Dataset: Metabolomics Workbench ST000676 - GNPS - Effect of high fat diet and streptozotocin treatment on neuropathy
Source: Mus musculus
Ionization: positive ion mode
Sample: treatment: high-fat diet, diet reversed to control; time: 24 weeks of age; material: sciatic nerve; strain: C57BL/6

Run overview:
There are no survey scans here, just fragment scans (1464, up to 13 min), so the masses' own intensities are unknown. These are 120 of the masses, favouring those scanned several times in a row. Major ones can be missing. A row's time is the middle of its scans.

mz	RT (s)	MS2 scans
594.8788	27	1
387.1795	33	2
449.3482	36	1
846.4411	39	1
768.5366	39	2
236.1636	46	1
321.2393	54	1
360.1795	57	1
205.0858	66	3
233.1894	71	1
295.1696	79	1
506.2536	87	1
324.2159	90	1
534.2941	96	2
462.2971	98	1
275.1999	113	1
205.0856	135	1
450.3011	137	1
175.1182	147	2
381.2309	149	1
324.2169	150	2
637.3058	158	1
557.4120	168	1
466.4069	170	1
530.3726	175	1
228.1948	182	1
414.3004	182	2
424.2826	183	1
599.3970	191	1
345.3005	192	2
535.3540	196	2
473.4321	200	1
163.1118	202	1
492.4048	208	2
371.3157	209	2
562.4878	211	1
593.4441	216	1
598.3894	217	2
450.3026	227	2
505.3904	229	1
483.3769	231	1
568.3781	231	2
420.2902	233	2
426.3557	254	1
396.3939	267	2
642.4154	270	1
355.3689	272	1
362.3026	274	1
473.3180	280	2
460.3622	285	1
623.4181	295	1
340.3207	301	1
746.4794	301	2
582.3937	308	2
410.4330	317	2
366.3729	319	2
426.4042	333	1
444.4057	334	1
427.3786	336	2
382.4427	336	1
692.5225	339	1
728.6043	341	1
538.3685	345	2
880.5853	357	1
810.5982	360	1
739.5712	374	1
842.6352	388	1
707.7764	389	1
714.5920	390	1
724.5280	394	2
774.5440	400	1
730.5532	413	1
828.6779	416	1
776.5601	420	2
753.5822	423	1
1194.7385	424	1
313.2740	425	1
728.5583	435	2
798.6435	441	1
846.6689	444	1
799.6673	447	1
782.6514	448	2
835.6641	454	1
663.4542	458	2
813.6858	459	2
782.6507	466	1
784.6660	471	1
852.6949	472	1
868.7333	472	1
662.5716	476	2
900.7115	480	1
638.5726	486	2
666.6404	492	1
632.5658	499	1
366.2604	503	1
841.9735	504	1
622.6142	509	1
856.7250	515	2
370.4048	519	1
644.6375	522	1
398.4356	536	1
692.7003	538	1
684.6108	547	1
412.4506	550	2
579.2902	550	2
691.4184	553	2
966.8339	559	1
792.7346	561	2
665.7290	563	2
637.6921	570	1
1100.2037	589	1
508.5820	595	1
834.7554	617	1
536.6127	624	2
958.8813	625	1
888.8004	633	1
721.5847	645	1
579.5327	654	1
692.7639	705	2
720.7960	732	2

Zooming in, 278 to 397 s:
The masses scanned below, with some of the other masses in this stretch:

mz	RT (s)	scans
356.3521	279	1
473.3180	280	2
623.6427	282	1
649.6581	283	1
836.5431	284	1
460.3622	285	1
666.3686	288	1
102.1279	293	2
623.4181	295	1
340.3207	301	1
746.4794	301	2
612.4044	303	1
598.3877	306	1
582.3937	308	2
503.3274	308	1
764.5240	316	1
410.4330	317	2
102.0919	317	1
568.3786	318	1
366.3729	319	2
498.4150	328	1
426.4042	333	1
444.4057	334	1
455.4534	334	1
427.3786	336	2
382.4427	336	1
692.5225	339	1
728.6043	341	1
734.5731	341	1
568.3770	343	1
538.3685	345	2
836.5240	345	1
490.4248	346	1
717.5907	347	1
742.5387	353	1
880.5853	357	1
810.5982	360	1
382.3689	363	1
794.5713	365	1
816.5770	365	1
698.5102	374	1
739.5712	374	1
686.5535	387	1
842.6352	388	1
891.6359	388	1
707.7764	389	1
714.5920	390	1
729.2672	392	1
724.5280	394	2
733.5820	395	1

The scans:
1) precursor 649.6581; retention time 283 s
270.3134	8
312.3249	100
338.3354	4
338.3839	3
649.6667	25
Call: Ion formula C42H85N2O2+; adduct and structure open. Likely class: Fatty Acyls.
Peak formulas, by exact mass: 312.3249 C20H42NO+; 649.6667 C42H85N2O2+ precursor

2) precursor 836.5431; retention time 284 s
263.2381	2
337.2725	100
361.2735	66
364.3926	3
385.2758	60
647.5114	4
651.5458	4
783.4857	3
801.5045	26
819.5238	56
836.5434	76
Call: Ion formula C46H79NO10P+; adduct and structure open. Likely class: Glycerophospholipids.
Peak formulas, by exact mass: 337.2725 C21H37O3+; 361.2735 C23H37O3+; 651.5458 C40H76O4P+ (loss of C6H3NO6); 801.5045 C46H74O9P+ (loss of H2O + NH3); 836.5434 C46H79NO10P+ precursor

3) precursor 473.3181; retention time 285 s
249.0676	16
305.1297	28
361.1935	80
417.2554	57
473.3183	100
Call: Ion formula probably C29H46O3P+. Likely class: Benzene and substituted derivatives.
Peak formulas, by exact mass: 249.0676 C13H14O3P+; 305.1297 C17H22O3P+ (loss of C12H24); 361.1935 C21H30O3P+ (loss of C8H16); 417.2554 C25H38O3P+ (loss of C4H8); 473.3183 C29H46O3P+ precursor

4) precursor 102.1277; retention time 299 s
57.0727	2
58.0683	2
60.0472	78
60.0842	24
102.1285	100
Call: Ion formula probably C6H16N+.

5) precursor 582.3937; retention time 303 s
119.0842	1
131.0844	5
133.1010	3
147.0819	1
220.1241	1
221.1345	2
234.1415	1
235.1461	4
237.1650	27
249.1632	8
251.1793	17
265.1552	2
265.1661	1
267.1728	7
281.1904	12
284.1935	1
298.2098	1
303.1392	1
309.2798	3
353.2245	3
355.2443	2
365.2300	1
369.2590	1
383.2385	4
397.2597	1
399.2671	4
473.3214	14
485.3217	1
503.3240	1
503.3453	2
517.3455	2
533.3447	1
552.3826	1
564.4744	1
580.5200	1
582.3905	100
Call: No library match. Ranked ion formulas (unconfirmed): C31H56N3O5S+, score 0.11. Low-mass fragments fit 133.1010 C10H13+.

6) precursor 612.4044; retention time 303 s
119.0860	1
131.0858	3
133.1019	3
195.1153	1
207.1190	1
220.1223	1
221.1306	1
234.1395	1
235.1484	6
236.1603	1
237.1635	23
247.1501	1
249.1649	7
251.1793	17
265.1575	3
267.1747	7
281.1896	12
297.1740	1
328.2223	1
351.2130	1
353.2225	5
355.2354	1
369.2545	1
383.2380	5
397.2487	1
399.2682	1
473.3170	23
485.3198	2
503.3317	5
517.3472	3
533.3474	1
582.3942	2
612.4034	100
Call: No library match. No formula scored well. Low-mass fragments fit 133.1019 C10H13+, 131.0858 C10H11+.

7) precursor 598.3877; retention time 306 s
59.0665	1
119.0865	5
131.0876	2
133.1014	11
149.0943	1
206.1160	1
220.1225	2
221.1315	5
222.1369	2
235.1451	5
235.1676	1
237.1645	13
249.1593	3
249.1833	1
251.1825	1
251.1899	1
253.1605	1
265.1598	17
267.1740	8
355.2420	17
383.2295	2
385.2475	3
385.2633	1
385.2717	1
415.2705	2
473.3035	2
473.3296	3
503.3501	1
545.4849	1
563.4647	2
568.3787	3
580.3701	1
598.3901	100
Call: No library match. No formula scored well. Losses from the precursor: CH2O to 568.3787. Low-mass fragments fit 133.1014 C10H13+, 119.0865 C9H11+.

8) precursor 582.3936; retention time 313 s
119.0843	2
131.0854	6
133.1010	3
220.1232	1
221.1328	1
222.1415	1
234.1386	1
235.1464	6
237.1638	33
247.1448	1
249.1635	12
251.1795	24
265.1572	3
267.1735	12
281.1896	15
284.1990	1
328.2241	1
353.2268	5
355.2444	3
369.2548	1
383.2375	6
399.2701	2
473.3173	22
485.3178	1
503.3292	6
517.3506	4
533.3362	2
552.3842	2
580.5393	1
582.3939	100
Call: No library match. Ranked ion formulas (unconfirmed): C31H56N3O5S+, score 0.16. Low-mass fragments fit 133.1010 C10H13+, 131.0854 C10H11+.

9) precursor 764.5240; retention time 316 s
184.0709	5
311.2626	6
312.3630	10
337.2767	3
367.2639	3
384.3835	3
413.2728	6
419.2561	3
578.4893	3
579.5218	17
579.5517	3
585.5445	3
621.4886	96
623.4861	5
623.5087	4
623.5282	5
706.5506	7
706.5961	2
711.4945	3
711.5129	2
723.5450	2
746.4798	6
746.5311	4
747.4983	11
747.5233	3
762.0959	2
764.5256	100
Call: Ion formula probably C43H75NO8P+. Likely class: Glycerophospholipids.
Peak formulas, by exact mass: 312.3630 C21H46N+; 747.4983 C43H72O8P+ (loss of NH3); 764.5256 C43H75NO8P+ precursor

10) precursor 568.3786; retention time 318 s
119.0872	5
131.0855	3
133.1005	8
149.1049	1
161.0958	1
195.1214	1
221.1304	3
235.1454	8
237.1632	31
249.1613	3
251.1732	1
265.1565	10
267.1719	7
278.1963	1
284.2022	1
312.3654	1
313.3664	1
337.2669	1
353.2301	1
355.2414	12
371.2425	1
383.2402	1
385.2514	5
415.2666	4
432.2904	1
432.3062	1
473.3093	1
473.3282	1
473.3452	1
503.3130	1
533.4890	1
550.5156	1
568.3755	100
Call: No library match. No formula scored well. Low-mass fragments fit 133.1005 C10H13+, 131.0855 C10H11+.

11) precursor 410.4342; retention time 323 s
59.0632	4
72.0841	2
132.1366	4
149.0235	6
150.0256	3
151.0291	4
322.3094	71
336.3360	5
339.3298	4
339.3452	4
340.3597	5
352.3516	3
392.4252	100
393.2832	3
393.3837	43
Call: Ion formula probably C27H56NO+. This scan alone may not settle the call.

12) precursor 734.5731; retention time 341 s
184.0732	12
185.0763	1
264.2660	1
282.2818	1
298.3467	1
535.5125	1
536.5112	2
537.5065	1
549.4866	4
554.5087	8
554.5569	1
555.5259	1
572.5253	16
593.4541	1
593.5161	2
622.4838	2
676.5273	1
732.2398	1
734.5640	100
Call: PC 32:0, C40H80NO8P, [M+H]+; phosphatidylcholine by its class-specific fragments. Only the total of carbons and double bonds is known.
Peak formulas, by exact mass: 184.0732 C5H15NO4P+; 298.3467 C20H44N+; 549.4866 C35H65O4+; 572.5253 C34H70NO5+ (loss of C6H11O3P); 593.4541 C32H66O7P+ (loss of C8H15NO); 593.5161 C37H69O5+; 622.4838 C33H69NO7P+ (loss of C7H12O); 676.5273 C37H75NO7P+ (loss of C3H6O); 734.5640 C40H81NO8P+ precursor

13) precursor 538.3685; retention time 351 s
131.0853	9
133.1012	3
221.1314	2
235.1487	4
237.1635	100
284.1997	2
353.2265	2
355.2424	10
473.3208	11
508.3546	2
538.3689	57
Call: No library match. Ranked ion formulas (unconfirmed): C37H48NO2+, score 0.47. Low-mass fragments fit 131.0853 C10H11+.

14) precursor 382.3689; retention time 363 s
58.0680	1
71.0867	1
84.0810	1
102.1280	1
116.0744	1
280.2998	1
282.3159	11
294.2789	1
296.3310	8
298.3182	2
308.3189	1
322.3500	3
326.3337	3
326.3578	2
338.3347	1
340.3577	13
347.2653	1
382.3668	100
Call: Ion formula C24H48NO2+; adduct and structure open.
Peak formulas, by exact mass: 84.0810 C5H10N+; 102.1280 C6H16N+; 280.2998 C19H38N+ (loss of C5H10O2); 282.3159 C19H40N+ (loss of C5H8O2); 294.2789 C19H36NO+ (loss of C5H12O); 296.3310 C20H42N+ (loss of C4H6O2); 340.3577 C22H46NO+ (loss of C2H2O); 382.3668 C24H48NO2+ precursor

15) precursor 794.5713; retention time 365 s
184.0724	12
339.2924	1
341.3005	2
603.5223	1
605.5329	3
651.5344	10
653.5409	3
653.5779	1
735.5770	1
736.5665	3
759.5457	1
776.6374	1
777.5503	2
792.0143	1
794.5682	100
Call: Ion formula C45H81NO8P+; adduct and structure open. Likely class: Glycerophospholipids.
Peak formulas, by exact mass: 184.0724 C5H15NO4P+; 736.5665 C43H79NO6P+ (loss of C2H2O2); 794.5682 C45H81NO8P+ precursor

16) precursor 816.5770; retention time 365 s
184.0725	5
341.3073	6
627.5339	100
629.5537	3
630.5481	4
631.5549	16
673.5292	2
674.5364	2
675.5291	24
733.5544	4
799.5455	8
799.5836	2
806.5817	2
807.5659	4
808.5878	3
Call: Fragments are those of a phosphatidylglycerol (or its isomer BMP). Mass fits PG 38:4, C44H79O10P, as [M+NH4]+. Only the total of carbons and double bonds is known.
Peak formulas, by exact mass: 627.5339 C41H71O4+; 675.5291 C38H76O7P+ (loss of C6H7NO3); 799.5455 C44H80O10P+ (loss of NH3)

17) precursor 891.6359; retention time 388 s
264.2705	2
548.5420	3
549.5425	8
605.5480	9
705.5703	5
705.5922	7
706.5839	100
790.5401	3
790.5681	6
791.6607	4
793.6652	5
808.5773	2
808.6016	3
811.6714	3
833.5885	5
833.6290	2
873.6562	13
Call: Tentatively the lipid SHexCer 42:2;O2 (C48H91NO11S, [M+H]+). What was isolated is the M+1 isotope of that ion.

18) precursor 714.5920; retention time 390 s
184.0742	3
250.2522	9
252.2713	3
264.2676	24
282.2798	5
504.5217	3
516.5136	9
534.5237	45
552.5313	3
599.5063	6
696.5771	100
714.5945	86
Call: Tentative: HexCer 35:1;O2 (C41H79NO8, [M+H]+). Sum composition; the individual chains are not resolved.
Peak formulas, by exact mass: 264.2676 C18H34N+; 282.2798 C18H36NO+; 516.5136 C35H66NO+ (loss of C6H14O7); 534.5237 C35H68NO2+ (loss of C6H12O6); 696.5771 C41H78NO7+ (loss of H2O); 714.5945 C41H80NO8+ precursor

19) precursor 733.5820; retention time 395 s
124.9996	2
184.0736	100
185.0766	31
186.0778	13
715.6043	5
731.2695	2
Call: Tentatively the lipid SM 35:1;O3 (C40H81N2O7P, [M+H]+).
Peak formulas, by exact mass: 184.0736 C5H15NO4P+

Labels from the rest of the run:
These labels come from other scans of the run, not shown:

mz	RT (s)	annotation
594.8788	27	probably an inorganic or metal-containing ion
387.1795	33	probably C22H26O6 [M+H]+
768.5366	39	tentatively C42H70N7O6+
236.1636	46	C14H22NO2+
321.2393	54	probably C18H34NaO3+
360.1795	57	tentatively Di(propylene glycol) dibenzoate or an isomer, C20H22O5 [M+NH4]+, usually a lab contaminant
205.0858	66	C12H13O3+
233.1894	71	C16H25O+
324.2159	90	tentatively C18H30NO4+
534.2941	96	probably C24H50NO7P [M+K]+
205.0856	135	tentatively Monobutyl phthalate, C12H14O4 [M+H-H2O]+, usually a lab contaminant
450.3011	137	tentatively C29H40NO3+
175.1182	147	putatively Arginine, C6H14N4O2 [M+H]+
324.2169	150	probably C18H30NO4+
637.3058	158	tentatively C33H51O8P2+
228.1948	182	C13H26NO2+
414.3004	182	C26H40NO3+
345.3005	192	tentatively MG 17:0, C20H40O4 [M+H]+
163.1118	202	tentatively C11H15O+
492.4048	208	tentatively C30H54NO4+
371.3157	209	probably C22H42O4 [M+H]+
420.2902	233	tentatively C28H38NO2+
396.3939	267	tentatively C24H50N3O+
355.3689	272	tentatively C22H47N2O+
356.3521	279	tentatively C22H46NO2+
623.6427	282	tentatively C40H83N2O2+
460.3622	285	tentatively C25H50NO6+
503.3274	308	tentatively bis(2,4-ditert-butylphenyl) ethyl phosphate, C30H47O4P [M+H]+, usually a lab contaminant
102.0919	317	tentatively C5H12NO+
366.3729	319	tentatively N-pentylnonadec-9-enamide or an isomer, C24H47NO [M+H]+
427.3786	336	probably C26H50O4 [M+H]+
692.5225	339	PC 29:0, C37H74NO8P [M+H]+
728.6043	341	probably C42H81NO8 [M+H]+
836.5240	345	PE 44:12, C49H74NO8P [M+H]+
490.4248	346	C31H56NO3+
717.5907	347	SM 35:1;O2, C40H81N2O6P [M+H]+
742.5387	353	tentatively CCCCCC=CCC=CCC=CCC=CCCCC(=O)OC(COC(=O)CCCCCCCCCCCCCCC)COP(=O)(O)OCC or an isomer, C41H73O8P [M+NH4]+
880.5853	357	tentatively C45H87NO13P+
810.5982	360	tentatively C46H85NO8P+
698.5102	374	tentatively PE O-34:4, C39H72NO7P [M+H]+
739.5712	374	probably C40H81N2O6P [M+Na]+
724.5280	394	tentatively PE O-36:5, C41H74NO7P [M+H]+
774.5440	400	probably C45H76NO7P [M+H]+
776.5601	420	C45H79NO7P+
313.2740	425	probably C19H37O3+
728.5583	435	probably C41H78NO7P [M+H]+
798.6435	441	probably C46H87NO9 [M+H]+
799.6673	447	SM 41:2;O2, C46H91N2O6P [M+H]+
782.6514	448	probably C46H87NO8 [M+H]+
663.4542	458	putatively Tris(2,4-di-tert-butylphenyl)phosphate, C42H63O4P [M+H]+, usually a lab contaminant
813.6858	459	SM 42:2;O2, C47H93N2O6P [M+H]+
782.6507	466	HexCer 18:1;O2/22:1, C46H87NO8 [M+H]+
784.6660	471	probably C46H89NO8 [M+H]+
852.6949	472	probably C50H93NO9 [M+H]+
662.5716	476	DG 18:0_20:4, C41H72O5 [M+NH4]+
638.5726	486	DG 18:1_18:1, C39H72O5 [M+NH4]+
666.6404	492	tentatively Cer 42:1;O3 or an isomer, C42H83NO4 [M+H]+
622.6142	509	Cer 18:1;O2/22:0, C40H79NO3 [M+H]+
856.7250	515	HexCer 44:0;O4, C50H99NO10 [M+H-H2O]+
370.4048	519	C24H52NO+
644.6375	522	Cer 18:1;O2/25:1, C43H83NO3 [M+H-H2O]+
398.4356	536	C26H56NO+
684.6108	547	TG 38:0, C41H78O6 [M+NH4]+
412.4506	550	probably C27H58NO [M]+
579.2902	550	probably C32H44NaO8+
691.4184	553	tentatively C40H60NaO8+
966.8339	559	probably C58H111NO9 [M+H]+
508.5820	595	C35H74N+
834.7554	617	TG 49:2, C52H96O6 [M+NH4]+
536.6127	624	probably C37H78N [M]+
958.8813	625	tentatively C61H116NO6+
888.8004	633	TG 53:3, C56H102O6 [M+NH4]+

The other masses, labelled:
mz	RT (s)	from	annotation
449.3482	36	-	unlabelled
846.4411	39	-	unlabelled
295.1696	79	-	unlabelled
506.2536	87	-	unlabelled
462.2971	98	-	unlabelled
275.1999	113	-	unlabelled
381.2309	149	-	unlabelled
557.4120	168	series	probably a PEG-type polymer or detergent, one of a series with steps of C2H4O
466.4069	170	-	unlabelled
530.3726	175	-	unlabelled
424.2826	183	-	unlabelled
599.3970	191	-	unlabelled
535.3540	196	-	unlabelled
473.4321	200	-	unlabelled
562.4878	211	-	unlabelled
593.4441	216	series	probably a PEG-type polymer or detergent, one of a series with steps of C2H4O
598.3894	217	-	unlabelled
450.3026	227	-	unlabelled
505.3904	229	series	probably a PEG-type polymer or detergent, one of a series with steps of C2H4O
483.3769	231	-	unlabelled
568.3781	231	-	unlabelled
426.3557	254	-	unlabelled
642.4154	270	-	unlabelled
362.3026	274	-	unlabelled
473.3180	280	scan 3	tentatively C29H46O3P+
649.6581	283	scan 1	C42H85N2O2+
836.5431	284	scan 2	C46H79NO10P+
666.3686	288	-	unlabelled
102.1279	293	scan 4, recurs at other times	tentatively C6H16N+ (perhaps background, or a peak's tail)
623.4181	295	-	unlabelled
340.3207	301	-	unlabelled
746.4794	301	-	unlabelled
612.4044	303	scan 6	unlabelled
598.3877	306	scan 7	unlabelled
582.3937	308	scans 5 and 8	unlabelled
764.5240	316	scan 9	tentatively C43H75NO8P+
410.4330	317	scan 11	tentatively C27H56NO+
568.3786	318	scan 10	unlabelled
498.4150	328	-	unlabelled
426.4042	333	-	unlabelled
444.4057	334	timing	probably [M+NH4]+ of the molecule that gives 427.3786 (C26H50O4)
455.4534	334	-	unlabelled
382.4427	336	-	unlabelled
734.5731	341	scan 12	PC 32:0, C40H80NO8P [M+H]+
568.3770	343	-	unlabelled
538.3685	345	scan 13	unlabelled
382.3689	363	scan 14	C24H48NO2+
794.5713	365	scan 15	C45H81NO8P+
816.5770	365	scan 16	PG 38:4 or its isomer BMP, C44H79O10P [M+NH4]+
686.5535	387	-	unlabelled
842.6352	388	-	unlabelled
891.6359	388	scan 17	perhaps an isotope peak of C48H92NO11S+
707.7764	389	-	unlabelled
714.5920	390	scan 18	tentatively HexCer 35:1;O2 or an isomer, C41H79NO8 [M+H]+
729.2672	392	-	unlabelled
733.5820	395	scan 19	tentatively SM 35:1;O3, C40H81N2O7P [M+H]+
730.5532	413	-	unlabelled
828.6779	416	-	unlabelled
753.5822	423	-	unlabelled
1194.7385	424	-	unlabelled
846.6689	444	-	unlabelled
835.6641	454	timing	probably [M+Na]+ of the molecule that gives 813.6858 (SM 42:2;O2)
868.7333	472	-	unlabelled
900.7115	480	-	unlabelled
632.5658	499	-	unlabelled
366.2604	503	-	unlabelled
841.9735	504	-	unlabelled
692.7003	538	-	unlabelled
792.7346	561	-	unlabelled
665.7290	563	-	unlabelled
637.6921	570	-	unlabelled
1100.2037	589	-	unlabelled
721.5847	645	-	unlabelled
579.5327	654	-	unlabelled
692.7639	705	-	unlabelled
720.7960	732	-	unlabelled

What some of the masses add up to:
- At 336 s, 2 masses probably come from one molecule, C26H50O4: 427.3786 [M+H]+ and 444.4057 [M+NH4]+.
- At 459 s, 2 masses probably come from one molecule, SM 42:2;O2 (C47H93N2O6P): 813.6858 [M+H]+ and 835.6641 [M+Na]+.